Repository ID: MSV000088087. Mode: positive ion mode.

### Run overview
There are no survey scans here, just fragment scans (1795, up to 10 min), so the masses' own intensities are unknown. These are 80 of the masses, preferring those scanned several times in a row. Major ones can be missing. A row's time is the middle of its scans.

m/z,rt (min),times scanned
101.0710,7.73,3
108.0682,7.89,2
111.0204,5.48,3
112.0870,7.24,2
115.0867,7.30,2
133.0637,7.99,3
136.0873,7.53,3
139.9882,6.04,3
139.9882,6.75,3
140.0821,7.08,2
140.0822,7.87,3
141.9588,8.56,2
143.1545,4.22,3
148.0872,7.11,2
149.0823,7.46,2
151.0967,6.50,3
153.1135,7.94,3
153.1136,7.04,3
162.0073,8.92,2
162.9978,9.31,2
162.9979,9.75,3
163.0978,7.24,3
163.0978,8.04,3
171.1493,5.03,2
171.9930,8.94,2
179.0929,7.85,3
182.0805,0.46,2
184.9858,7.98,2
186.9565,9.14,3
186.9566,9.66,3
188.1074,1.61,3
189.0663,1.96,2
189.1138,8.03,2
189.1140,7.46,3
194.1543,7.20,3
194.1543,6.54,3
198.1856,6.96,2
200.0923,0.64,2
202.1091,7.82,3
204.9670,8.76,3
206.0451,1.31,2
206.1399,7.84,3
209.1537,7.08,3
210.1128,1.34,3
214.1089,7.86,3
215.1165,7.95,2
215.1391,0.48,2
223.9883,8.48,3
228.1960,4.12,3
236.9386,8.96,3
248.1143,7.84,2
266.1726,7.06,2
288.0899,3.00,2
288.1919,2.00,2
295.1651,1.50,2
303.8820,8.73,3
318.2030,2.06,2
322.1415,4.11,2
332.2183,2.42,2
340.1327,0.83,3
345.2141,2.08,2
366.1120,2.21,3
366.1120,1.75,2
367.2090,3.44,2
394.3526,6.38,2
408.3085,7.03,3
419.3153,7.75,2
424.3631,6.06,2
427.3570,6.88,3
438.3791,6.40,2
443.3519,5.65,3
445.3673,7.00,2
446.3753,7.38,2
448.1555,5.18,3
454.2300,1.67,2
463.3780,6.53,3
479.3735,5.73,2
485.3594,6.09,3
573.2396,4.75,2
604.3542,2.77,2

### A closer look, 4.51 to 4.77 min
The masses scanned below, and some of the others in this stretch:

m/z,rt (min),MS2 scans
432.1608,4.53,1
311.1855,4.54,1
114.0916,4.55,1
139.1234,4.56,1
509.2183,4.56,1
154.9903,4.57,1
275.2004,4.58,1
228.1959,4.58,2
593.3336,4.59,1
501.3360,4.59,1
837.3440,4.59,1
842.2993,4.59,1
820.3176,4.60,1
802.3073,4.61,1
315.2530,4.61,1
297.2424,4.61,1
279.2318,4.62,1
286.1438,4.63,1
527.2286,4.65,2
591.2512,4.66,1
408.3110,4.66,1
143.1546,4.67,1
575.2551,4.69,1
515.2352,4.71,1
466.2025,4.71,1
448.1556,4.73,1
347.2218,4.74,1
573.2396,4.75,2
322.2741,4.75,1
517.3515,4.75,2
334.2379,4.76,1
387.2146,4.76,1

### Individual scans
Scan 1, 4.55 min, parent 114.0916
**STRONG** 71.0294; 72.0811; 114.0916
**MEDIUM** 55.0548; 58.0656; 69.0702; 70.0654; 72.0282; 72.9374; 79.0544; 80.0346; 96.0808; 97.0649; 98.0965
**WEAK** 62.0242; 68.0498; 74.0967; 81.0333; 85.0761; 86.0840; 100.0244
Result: Ion C6H12NO+, likely [M+H]+ of C6H11NO; structure open. (p = 0.73).
Annotated peaks: m/z 114.0916 precursor; m/z 97.0649 C6H9O+ loss of NH3; m/z 96.0808 C6H10N+ loss of H2O; m/z 79.0544 C6H7+ loss of H2O + NH3; m/z 72.0811 C4H10N+ loss of C2H2O; m/z 70.0654 C4H8N+ loss of C2H4O; m/z 69.0702 C5H9+ loss of CH3NO; m/z 68.0498 C4H6N+ loss of C2H6O; m/z 58.0656 C3H8N+ loss of C3H4O; m/z 55.0548 C4H7+ loss of C2H5NO

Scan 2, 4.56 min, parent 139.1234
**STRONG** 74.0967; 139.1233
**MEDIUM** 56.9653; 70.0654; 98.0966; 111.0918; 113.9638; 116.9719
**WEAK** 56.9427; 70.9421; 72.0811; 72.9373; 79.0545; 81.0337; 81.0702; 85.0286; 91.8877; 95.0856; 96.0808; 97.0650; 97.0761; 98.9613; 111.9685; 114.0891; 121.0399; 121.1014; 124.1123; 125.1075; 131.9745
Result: Best ion formula, uncertain: C8H15N2+. The call may need more than this one scan. (p = 0.73).
Annotated peaks: m/z 139.1233 precursor; m/z 125.1075 C7H13N2+ loss of CH2; m/z 111.0918 C6H11N2+ loss of C2H4; m/z 98.0966 C6H12N+ loss of C2H3N; m/z 97.0761 C5H9N2+ loss of C3H6; m/z 96.0808 C6H10N+ loss of C2H5N; m/z 95.0856 C7H11+ loss of CH4N2; m/z 81.0702 C6H9+ loss of C2H6N2; m/z 79.0545 C6H7+ loss of C2H8N2; m/z 74.0967 C4H12N+ loss of C4H3N; m/z 72.0811 C4H10N+ loss of C4H5N; m/z 70.0654 C4H8N+ loss of C4H7N

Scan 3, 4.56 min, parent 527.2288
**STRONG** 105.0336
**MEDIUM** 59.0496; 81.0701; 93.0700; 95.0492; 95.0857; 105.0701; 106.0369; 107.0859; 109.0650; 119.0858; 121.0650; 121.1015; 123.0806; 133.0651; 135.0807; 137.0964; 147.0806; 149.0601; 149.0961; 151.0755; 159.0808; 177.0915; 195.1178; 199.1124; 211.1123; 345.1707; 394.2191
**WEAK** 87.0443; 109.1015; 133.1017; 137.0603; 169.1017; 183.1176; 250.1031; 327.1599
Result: The ion is C29H35O9+. (p = 1.00).
Annotated peaks: m/z 345.1707 C20H25O5+; m/z 327.1599 C20H23O4+; m/z 211.1123 C15H15O+; m/z 199.1124 C14H15O+; m/z 195.1178 C15H15+; m/z 183.1176 C14H15+; m/z 177.0915 C11H13O2+; m/z 169.1017 C13H13+; m/z 159.0808 C11H11O+; m/z 151.0755 C9H11O2+; m/z 149.0961 C10H13O+; m/z 149.0601 C9H9O2+; m/z 147.0806 C10H11O+; m/z 137.0964 C9H13O+; m/z 137.0603 C8H9O2+; m/z 135.0807 C9H11O+; m/z 133.1017 C10H13+; m/z 133.0651 C9H9O+; m/z 123.0806 C8H11O+; m/z 121.1015 C9H13+; m/z 121.0650 C8H9O+; m/z 119.0858 C9H11+; m/z 109.1015 C8H13+; m/z 109.0650 C7H9O+; m/z 107.0859 C8H11+; m/z 105.0701 C8H9+; m/z 105.0336 C7H5O+; m/z 95.0857 C7H11+; m/z 95.0492 C6H7O+; m/z 93.0700 C7H9+; m/z 87.0443 C4H7O2+; m/z 81.0701 C6H9+; m/z 59.0496 C3H7O+

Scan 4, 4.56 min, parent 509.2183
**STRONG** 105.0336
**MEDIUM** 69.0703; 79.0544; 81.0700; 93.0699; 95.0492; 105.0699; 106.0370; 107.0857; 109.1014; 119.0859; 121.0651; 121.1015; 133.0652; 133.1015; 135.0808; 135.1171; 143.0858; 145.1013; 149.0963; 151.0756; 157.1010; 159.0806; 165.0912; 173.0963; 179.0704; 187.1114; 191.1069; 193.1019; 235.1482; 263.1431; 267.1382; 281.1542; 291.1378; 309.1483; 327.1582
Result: Best ion formula, uncertain: C29H33O8+. Another ion of the same compound would help confirm this. (p = 0.56).
Annotated peaks: m/z 309.1483 C20H21O3+; m/z 291.1378 C20H19O2+; m/z 281.1542 C19H21O2+; m/z 267.1382 C18H19O2+; m/z 263.1431 C19H19O+; m/z 235.1482 C18H19+; m/z 193.1019 C15H13+; m/z 191.1069 C12H15O2+; m/z 187.1114 C13H15O+; m/z 179.0704 C10H11O3+; m/z 173.0963 C12H13O+; m/z 165.0912 C10H13O2+; m/z 159.0806 C11H11O+; m/z 157.1010 C12H13+; m/z 151.0756 C9H11O2+; m/z 149.0963 C10H13O+; m/z 145.1013 C11H13+; m/z 143.0858 C11H11+; m/z 135.1171 C10H15+; m/z 135.0808 C9H11O+; m/z 133.1015 C10H13+; m/z 133.0652 C9H9O+; m/z 121.1015 C9H13+; m/z 121.0651 C8H9O+; m/z 119.0859 C9H11+; m/z 109.1014 C8H13+; m/z 107.0857 C8H11+; m/z 105.0699 C8H9+; m/z 105.0336 C7H5O+; m/z 95.0492 C6H7O+; m/z 93.0699 C7H9+; m/z 81.0700 C6H9+; m/z 79.0544 C6H7+; m/z 69.0703 C5H9+

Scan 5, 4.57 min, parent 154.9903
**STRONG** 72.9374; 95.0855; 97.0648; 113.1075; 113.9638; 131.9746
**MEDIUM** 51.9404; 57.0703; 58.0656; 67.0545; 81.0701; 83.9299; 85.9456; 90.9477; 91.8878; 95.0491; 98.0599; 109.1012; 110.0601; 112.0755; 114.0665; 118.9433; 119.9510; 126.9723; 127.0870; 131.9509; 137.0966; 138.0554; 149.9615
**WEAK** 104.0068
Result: Reads as iron adduct ion (FeC4H7N2O+). (p = 0.94)

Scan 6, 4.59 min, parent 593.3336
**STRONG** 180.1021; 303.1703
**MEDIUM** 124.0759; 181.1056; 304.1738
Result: [M+H]+ of C33H44N4O6; best candidate, uncertain: Urobilinogen, CCC1=C(C)C(Cc2[nH]c(Cc3[nH]c(CC4NC(=O)C(C)=C4CC)c(C)c3CCC(=O)O)c(CCC(=O)O)c2C)NC1=O. (p = 0.64). Likely class: Tetrapyrroles and derivatives.
Annotated peaks: m/z 303.1703 C17H23N2O3+; m/z 180.1021 C10H14NO2+; m/z 124.0759 C7H10NO+
Structure candidates for C33H44N4O6 [M+H]+, most likely first: 64% Urobilinogen, CCC1=C(C)C(Cc2[nH]c(Cc3[nH]c(CC4NC(=O)C(C)=C4CC)c(C)c3CCC(=O)O)c(CCC(=O)O)c2C)NC1=O; 6% CCC1=C(C)C(Cc2[nH]c(Cc3[nH]c(CC4NC(=O)C(CC)=C4C)c(C)c3CCC(=O)O)c(CCC(=O)O)c2C)NC1=O; 30% not listed

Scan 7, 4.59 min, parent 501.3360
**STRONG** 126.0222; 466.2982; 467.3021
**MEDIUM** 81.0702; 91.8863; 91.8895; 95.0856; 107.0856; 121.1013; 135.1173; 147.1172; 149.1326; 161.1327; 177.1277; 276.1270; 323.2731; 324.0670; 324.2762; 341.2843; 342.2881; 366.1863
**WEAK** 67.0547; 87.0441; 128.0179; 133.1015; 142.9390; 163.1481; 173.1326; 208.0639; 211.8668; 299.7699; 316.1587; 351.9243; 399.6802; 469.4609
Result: [M+NH4]+ of C26H45NO5S: Taurolithocholic acid, CC(CCC(=O)NCCS(=O)(=O)O)C1CCC2C3CCC4CC(O)CCC4(C)C3CCC12C, or an isomer much like it. (p = 0.91).
Annotated peaks: m/z 466.2982 C26H44NO4S+ loss of H2O + NH3; m/z 341.2843 C24H37O+; m/z 323.2731 C24H35+; m/z 316.1587 C15H26NO4S+; m/z 276.1270 C12H22NO4S+; m/z 208.0639 C7H14NO4S+; m/z 177.1277 C12H17O+; m/z 173.1326 C13H17+; m/z 163.1481 C12H19+; m/z 161.1327 C12H17+; m/z 149.1326 C11H17+; m/z 147.1172 C11H15+; m/z 135.1173 C10H15+; m/z 133.1015 C10H13+; m/z 126.0222 C2H8NO3S+; m/z 121.1013 C9H13+; m/z 107.0856 C8H11+; m/z 95.0856 C7H11+; m/z 87.0441 C4H7O2+; m/z 81.0702 C6H9+; m/z 67.0547 C5H7+
Structure candidates for C26H45NO5S [M+NH4]+, most likely first: 41% Taurolithocholic acid, CC(CCC(=O)NCCS(=O)(=O)O)C1CCC2C3CCC4CC(O)CCC4(C)C3CCC12C; 3% CC(CCC(=O)NCCS(=O)(=O)O)C1CCC2C3CCC4CC(O)CCC4(C)C3CC(C)C12; 56% not listed

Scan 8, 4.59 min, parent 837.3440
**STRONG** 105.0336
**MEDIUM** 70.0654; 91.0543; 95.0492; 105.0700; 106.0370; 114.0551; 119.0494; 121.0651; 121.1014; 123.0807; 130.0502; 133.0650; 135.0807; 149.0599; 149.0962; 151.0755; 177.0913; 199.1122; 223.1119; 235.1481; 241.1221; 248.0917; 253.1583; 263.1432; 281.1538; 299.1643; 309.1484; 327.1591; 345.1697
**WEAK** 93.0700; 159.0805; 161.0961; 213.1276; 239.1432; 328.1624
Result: Ion C43H53N2O15+, likely [M+NH4]+ of C43H49NO15; structure open. (p = 0.84).
Annotated peaks: m/z 345.1697 C20H25O5+; m/z 327.1591 C20H23O4+; m/z 309.1484 C20H21O3+; m/z 299.1643 C19H23O3+; m/z 281.1538 C19H21O2+; m/z 263.1432 C19H19O+; m/z 253.1583 C18H21O+; m/z 248.0917 C13H14NO4+; m/z 241.1221 C16H17O2+; m/z 239.1432 C17H19O+; m/z 235.1481 C18H19+; m/z 223.1119 C16H15O+; m/z 213.1276 C15H17O+; m/z 199.1122 C14H15O+; m/z 177.0913 C11H13O2+; m/z 161.0961 C11H13O+; m/z 159.0805 C11H11O+; m/z 151.0755 C9H11O2+; m/z 149.0962 C10H13O+; m/z 149.0599 C9H9O2+; m/z 135.0807 C9H11O+; m/z 133.0650 C9H9O+; m/z 130.0502 C5H8NO3+; m/z 123.0807 C8H11O+; m/z 121.1014 C9H13+; m/z 121.0651 C8H9O+; m/z 119.0494 C8H7O+; m/z 114.0551 C5H8NO2+; m/z 105.0700 C8H9+; m/z 105.0336 C7H5O+; m/z 95.0492 C6H7O+; m/z 93.0700 C7H9+; m/z 91.0543 C7H7+; m/z 70.0654 C4H8N+
Structure candidates for C43H49NO15 [M+NH4]+, most likely first: 48% CC(=O)OC12COC1CC(O)C1(C)C(=O)C(O)C3=C(C)C(OC(=O)C(O)C(c4ccccc4)N4C(=O)OC(C)(C)C4=O)CC(O)(C(OC(=O)c4ccccc4)C21)C3(C)C; 5% CC(=O)OC1C(=O)C2(C)C(O)CC3OCC3(OC(C)=O)C2C(OC(=O)c2ccccc2)C2(O)CC(OC(=O)C(O)C(NC(=O)C(C)=O)c3ccccc3)C(C)=C1C2(C)C; 47% not listed

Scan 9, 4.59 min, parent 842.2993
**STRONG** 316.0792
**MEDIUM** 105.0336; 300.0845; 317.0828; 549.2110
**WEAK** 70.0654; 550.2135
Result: Appears at about the same time as scan 8, and the two masses fit one molecule, C43H49NO15, as [M+NH4]+ there and [M+Na]+ here. [M+Na]+ of C43H49NO15; best candidate, uncertain: CC(=O)OC12COC1CC(O)C1(C)C(=O)C(O)C3=C(C)C(OC(=O)C(O)C(c4ccccc4)N4C(=O)OC(C)(C)C4=O)CC(O)(C(OC(=O)c4ccccc4)C21)C3(C)C. (p = 0.65).
Annotated peaks: m/z 316.0792 C14H15NNaO6+; m/z 300.0845 C14H15NNaO5+; m/z 105.0336 C7H5O+; m/z 70.0654 C4H8N+
Structure candidates for C43H49NO15 [M+Na]+, most likely first: 65% CC(=O)OC12COC1CC(O)C1(C)C(=O)C(O)C3=C(C)C(OC(=O)C(O)C(c4ccccc4)N4C(=O)OC(C)(C)C4=O)CC(O)(C(OC(=O)c4ccccc4)C21)C3(C)C; 35% not listed

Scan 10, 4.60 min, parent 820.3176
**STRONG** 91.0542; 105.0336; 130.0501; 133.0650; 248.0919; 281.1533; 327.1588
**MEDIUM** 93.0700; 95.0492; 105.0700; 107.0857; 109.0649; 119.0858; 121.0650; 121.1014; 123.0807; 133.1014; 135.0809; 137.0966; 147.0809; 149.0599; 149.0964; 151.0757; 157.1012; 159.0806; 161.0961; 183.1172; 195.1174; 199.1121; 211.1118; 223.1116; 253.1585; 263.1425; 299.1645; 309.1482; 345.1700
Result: Appears at about the same time as scan 9, and the two masses fit one molecule, C43H49NO15, as [M+Na]+ there and [M+H]+ here. That would make the ion C43H50NO15+.
Annotated peaks: m/z 345.1700 C20H25O5+; m/z 327.1588 C20H23O4+; m/z 309.1482 C20H21O3+; m/z 299.1645 C19H23O3+; m/z 281.1533 C19H21O2+; m/z 263.1425 C19H19O+; m/z 253.1585 C18H21O+; m/z 248.0919 C13H14NO4+; m/z 223.1116 C16H15O+; m/z 211.1118 C15H15O+; m/z 199.1121 C14H15O+; m/z 195.1174 C15H15+; m/z 183.1172 C14H15+; m/z 161.0961 C11H13O+; m/z 159.0806 C11H11O+; m/z 157.1012 C12H13+; m/z 151.0757 C9H11O2+; m/z 149.0964 C10H13O+; m/z 149.0599 C9H9O2+; m/z 147.0809 C10H11O+; m/z 137.0966 C9H13O+; m/z 135.0809 C9H11O+; m/z 133.1014 C10H13+; m/z 133.0650 C9H9O+; m/z 130.0501 C5H8NO3+; m/z 123.0807 C8H11O+; m/z 121.1014 C9H13+; m/z 121.0650 C8H9O+; m/z 119.0858 C9H11+; m/z 109.0649 C7H9O+; m/z 107.0857 C8H11+; m/z 105.0700 C8H9+; m/z 105.0336 C7H5O+; m/z 95.0492 C6H7O+; m/z 93.0700 C7H9+; m/z 91.0542 C7H7+
Structure candidates for C43H49NO15 [M+H]+, most likely first: 39% CC(=O)OC12COC1CC(O)C1(C)C(=O)C(O)C3=C(C)C(OC(=O)C(O)C(c4ccccc4)N4C(=O)OC(C)(C)C4=O)CC(O)(C(OC(=O)c4ccccc4)C21)C3(C)C; 16% CC(=O)OC1C(=O)C2(C)C(O)CC3OCC3(OC(C)=O)C2C(OC(=O)c2ccccc2)C2(O)CC(OC(=O)C(O)C(NC(=O)C(C)=O)c3ccccc3)C(C)=C1C2(C)C; 45% not listed

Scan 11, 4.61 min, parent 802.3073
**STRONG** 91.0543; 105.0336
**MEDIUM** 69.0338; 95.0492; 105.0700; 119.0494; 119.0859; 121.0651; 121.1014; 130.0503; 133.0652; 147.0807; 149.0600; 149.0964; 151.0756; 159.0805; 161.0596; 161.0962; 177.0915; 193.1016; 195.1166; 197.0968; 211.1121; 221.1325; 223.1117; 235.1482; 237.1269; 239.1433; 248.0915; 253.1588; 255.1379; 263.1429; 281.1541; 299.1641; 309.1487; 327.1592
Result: Appears at about the same time as scan 8, and the two masses fit one molecule, C43H49NO15, as [M+NH4]+ there and [M+H-H2O]+ here. That would make the ion C43H48NO14+.
Annotated peaks: m/z 327.1592 C20H23O4+; m/z 309.1487 C20H21O3+; m/z 299.1641 C19H23O3+; m/z 281.1541 C19H21O2+; m/z 263.1429 C19H19O+; m/z 255.1379 C17H19O2+; m/z 253.1588 C18H21O+; m/z 248.0915 C13H14NO4+; m/z 239.1433 C17H19O+; m/z 237.1269 C17H17O+; m/z 235.1482 C18H19+; m/z 223.1117 C16H15O+; m/z 221.1325 C17H17+; m/z 211.1121 C15H15O+; m/z 197.0968 C14H13O+; m/z 195.1166 C15H15+; m/z 193.1016 C15H13+; m/z 177.0915 C11H13O2+; m/z 161.0962 C11H13O+; m/z 161.0596 C10H9O2+; m/z 159.0805 C11H11O+; m/z 151.0756 C9H11O2+; m/z 149.0964 C10H13O+; m/z 149.0600 C9H9O2+; m/z 147.0807 C10H11O+; m/z 133.0652 C9H9O+; m/z 130.0503 C5H8NO3+; m/z 121.1014 C9H13+; m/z 121.0651 C8H9O+; m/z 119.0859 C9H11+; m/z 119.0494 C8H7O+; m/z 105.0700 C8H9+; m/z 105.0336 C7H5O+; m/z 95.0492 C6H7O+; m/z 91.0543 C7H7+; m/z 69.0338 C4H5O+
Structure candidates for C43H49NO15 [M+H-H2O]+, most likely first: 27% CC(=O)OC12COC1CC(O)C1(C)C(=O)C(O)C3=C(C)C(OC(=O)C(O)C(c4ccccc4)N4C(=O)OC(C)(C)C4=O)CC(O)(C(OC(=O)c4ccccc4)C21)C3(C)C; 73% not listed

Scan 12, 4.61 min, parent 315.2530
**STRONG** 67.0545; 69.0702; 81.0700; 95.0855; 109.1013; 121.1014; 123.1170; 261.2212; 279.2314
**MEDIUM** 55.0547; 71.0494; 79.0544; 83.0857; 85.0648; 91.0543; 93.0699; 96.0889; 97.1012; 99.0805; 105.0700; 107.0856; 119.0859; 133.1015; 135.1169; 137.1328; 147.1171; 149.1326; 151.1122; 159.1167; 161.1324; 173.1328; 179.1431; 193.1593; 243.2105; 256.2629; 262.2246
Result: Tentatively the lipid FA 18:1;O2 (C18H34O4, [M+H]+). (p = 0.53).
Annotated peaks: m/z 279.2314 C18H31O2+ loss of 2 H2O; m/z 261.2212 C18H29O+ loss of 3 H2O; m/z 243.2105 C18H27+; m/z 173.1328 C13H17+; m/z 161.1324 C12H17+; m/z 159.1167 C12H15+; m/z 151.1122 C10H15O+; m/z 149.1326 C11H17+; m/z 147.1171 C11H15+; m/z 137.1328 C10H17+; m/z 135.1169 C10H15+; m/z 133.1015 C10H13+; m/z 123.1170 C9H15+; m/z 121.1014 C9H13+; m/z 119.0859 C9H11+; m/z 109.1013 C8H13+; m/z 107.0856 C8H11+; m/z 105.0700 C8H9+; m/z 99.0805 C6H11O+; m/z 97.1012 C7H13+; m/z 95.0855 C7H11+; m/z 93.0699 C7H9+; m/z 91.0543 C7H7+; m/z 85.0648 C5H9O+; m/z 83.0857 C6H11+; m/z 81.0700 C6H9+; m/z 79.0544 C6H7+; m/z 71.0494 C4H7O+; m/z 69.0702 C5H9+; m/z 67.0545 C5H7+; m/z 55.0547 C4H7+

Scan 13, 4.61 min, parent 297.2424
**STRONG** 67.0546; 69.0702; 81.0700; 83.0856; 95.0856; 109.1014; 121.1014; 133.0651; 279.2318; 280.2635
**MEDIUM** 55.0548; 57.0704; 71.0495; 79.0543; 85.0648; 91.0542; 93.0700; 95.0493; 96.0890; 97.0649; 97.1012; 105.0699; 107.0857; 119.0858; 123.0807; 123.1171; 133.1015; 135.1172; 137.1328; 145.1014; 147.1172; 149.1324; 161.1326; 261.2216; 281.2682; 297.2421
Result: Elutes with scan 12, and the two masses fit one molecule, C18H34O4, as [M+H]+ there and [M+H-H2O]+ here. Tentatively the lipid FA 18:1;O2 (C18H34O4, [M+H-H2O]+). (p = 0.54).
Annotated peaks: m/z 297.2421 precursor; m/z 279.2318 C18H31O2+ loss of H2O; m/z 261.2216 C18H29O+ loss of 2 H2O; m/z 161.1326 C12H17+; m/z 149.1324 C11H17+; m/z 147.1172 C11H15+; m/z 145.1014 C11H13+; m/z 137.1328 C10H17+; m/z 135.1172 C10H15+; m/z 133.1015 C10H13+; m/z 133.0651 C9H9O+; m/z 123.1171 C9H15+; m/z 123.0807 C8H11O+; m/z 121.1014 C9H13+; m/z 119.0858 C9H11+; m/z 109.1014 C8H13+; m/z 107.0857 C8H11+; m/z 105.0699 C8H9+; m/z 97.1012 C7H13+; m/z 97.0649 C6H9O+; m/z 95.0856 C7H11+; m/z 95.0493 C6H7O+; m/z 93.0700 C7H9+; m/z 91.0542 C7H7+; m/z 85.0648 C5H9O+; m/z 83.0856 C6H11+; m/z 81.0700 C6H9+; m/z 79.0543 C6H7+; m/z 71.0495 C4H7O+; m/z 69.0702 C5H9+; m/z 67.0546 C5H7+; m/z 57.0704 C4H9+; m/z 55.0548 C4H7+

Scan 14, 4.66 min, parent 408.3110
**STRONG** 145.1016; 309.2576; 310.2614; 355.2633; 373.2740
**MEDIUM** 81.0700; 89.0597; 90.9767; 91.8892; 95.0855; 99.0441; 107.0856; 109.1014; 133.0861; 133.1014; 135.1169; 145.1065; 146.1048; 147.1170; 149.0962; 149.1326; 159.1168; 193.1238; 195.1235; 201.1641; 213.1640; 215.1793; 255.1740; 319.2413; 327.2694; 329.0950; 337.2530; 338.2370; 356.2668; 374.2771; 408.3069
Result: [M+NH4]+ of C24H38O4; best candidate, uncertain: 12-Ketolithocholic acid, CC(CCC(=O)O)C1CCC2C3CCC4CC(O)CCC4(C)C3CC(=O)C12C. (p = 0.55).
Annotated peaks: m/z 408.3069 precursor; m/z 373.2740 C24H37O3+ loss of H2O + NH3; m/z 355.2633 C24H35O2+ loss of 2 H2O + NH3; m/z 337.2530 C24H33O+; m/z 327.2694 C23H35O+; m/z 309.2576 C23H33+; m/z 215.1793 C16H23+; m/z 213.1640 C16H21+; m/z 201.1641 C15H21+; m/z 159.1168 C12H15+; m/z 149.1326 C11H17+; m/z 149.0962 C10H13O+; m/z 147.1170 C11H15+; m/z 145.1016 C11H13+; m/z 135.1169 C10H15+; m/z 133.1014 C10H13+; m/z 109.1014 C8H13+; m/z 107.0856 C8H11+; m/z 99.0441 C5H7O2+; m/z 95.0855 C7H11+; m/z 81.0700 C6H9+
Structure candidates for C24H38O4 [M+NH4]+, most likely first: 55% 12-Ketolithocholic acid, CC(CCC(=O)O)C1CCC2C3CCC4CC(O)CCC4(C)C3CC(=O)C12C; 7% 7beta-Hydroxy-12-oxo-5beta-cholan-24-oic Acid, CC(CCC(=O)O)C1CCC2C3C(O)CC4CCCCC4(C)C3CC(=O)C12C; 6% 3a,7k-chenodeoxy-cholic-acid, CC(CCC(=O)O)C1CCC2C3C(=O)CC4CC(O)CCC4(C)C3CCC12C; 32% not listed

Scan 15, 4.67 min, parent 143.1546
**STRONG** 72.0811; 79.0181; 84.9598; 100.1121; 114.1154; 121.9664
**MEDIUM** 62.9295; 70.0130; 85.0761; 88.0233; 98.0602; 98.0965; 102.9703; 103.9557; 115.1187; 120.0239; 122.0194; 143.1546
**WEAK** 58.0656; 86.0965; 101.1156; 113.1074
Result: Ion C8H19N2+, likely [M+H]+ of C8H18N2; structure open. Some main peaks are unassigned, so the spectrum may be mixed.

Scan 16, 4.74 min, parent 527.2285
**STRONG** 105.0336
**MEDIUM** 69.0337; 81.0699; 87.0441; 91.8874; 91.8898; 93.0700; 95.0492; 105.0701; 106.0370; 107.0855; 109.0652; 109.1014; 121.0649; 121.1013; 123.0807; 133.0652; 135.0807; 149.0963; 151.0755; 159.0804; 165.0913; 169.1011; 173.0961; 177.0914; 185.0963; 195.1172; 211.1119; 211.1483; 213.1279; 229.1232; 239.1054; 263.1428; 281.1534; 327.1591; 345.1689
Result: Best ion formula, uncertain: C29H35O9+. (p = 0.84).
Annotated peaks: m/z 327.1591 C20H23O4+; m/z 281.1534 C19H21O2+; m/z 263.1428 C19H19O+; m/z 229.1232 C15H17O2+; m/z 213.1279 C15H17O+; m/z 211.1483 C16H19+; m/z 211.1119 C15H15O+; m/z 195.1172 C15H15+; m/z 185.0963 C13H13O+; m/z 177.0914 C11H13O2+; m/z 173.0961 C12H13O+; m/z 169.1011 C13H13+; m/z 165.0913 C10H13O2+; m/z 159.0804 C11H11O+; m/z 151.0755 C9H11O2+; m/z 149.0963 C10H13O+; m/z 135.0807 C9H11O+; m/z 133.0652 C9H9O+; m/z 123.0807 C8H11O+; m/z 121.1013 C9H13+; m/z 121.0649 C8H9O+; m/z 109.1014 C8H13+; m/z 109.0652 C7H9O+; m/z 107.0855 C8H11+; m/z 105.0701 C8H9+; m/z 105.0336 C7H5O+; m/z 95.0492 C6H7O+; m/z 93.0700 C7H9+; m/z 87.0441 C4H7O2+; m/z 81.0699 C6H9+; m/z 69.0337 C4H5O+

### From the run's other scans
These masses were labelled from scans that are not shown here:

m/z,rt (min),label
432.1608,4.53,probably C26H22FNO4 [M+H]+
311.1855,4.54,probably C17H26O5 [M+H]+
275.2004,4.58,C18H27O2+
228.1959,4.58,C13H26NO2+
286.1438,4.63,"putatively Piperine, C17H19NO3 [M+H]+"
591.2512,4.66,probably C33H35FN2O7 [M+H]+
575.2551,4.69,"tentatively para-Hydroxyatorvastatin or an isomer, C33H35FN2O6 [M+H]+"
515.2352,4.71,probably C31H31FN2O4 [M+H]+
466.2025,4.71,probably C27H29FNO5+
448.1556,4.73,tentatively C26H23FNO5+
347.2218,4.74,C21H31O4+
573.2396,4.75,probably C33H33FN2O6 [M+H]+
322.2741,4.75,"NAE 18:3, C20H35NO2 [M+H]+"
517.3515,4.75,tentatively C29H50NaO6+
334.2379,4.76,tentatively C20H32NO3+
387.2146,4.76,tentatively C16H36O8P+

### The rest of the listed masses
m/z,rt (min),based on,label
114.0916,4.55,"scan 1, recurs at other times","probably C6H11NO [M+H]+ (perhaps background, or a peak's tail)"
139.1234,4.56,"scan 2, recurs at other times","tentatively C8H15N2+ (perhaps background, or a peak's tail)"
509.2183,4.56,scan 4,tentatively C29H33O8+
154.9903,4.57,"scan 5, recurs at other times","probably an iron adduct ion (perhaps background, or a peak's tail)"
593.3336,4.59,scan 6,"tentatively Urobilinogen, C33H44N4O6 [M+H]+"
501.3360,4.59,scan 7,"Taurolithocholic acid or an isomer, C26H45NO5S [M+NH4]+"
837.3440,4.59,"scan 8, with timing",probably [M+NH4]+ of the molecule that gives 842.2993 (C43H49NO15)
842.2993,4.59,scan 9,"tentatively CC(=O)OC12COC1CC(O)C1(C)C(=O)C(O)C3=C(C)C(OC(=O)C(O)C(c4ccccc4)N4C(=O)OC(C)(C)C4=O)CC(O)(C(OC(=O)c4ccccc4)C21)C3(C)C, C43H49NO15 [M+Na]+"
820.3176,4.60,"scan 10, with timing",probably [M+H]+ of the molecule that gives 842.2993 (C43H49NO15)
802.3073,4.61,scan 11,tentatively C43H48NO14+
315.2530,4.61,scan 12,"tentatively FA 18:1;O2, C18H34O4 [M+H]+"
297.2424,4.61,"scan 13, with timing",probably [M+H-H2O]+ of the molecule that gives 315.2530 (tentatively FA 18:1;O2)
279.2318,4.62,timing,probably [M+H-2H2O]+ of the molecule that gives 315.2530 (tentatively FA 18:1;O2)
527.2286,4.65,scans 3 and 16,C29H35O9+
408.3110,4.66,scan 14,"tentatively 12-Ketolithocholic acid, C24H38O4 [M+NH4]+"
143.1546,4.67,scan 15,probably C8H18N2 [M+H]+ (the spectrum may be mixed)

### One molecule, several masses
- At 4.59 min, 3 masses probably come from one molecule, tentatively CC(=O)OC12COC1CC(O)C1(C)C(=O)C(O)C3=C(C)C(OC(=O)C(O)C(c4ccccc4)N4C(=O)OC(C)(C)C4=O)CC(O)(C(OC(=O)c4ccccc4)C21)C3(C)C (C43H49NO15): 842.2993 [M+Na]+, 820.3176 [M+H]+ and 837.3440 [M+NH4]+.
- At 4.61 min, 3 masses probably come from one molecule, tentatively FA 18:1;O2 (C18H34O4): 315.2530 [M+H]+, 297.2424 [M+H-H2O]+ and 279.2318 [M+H-2H2O]+.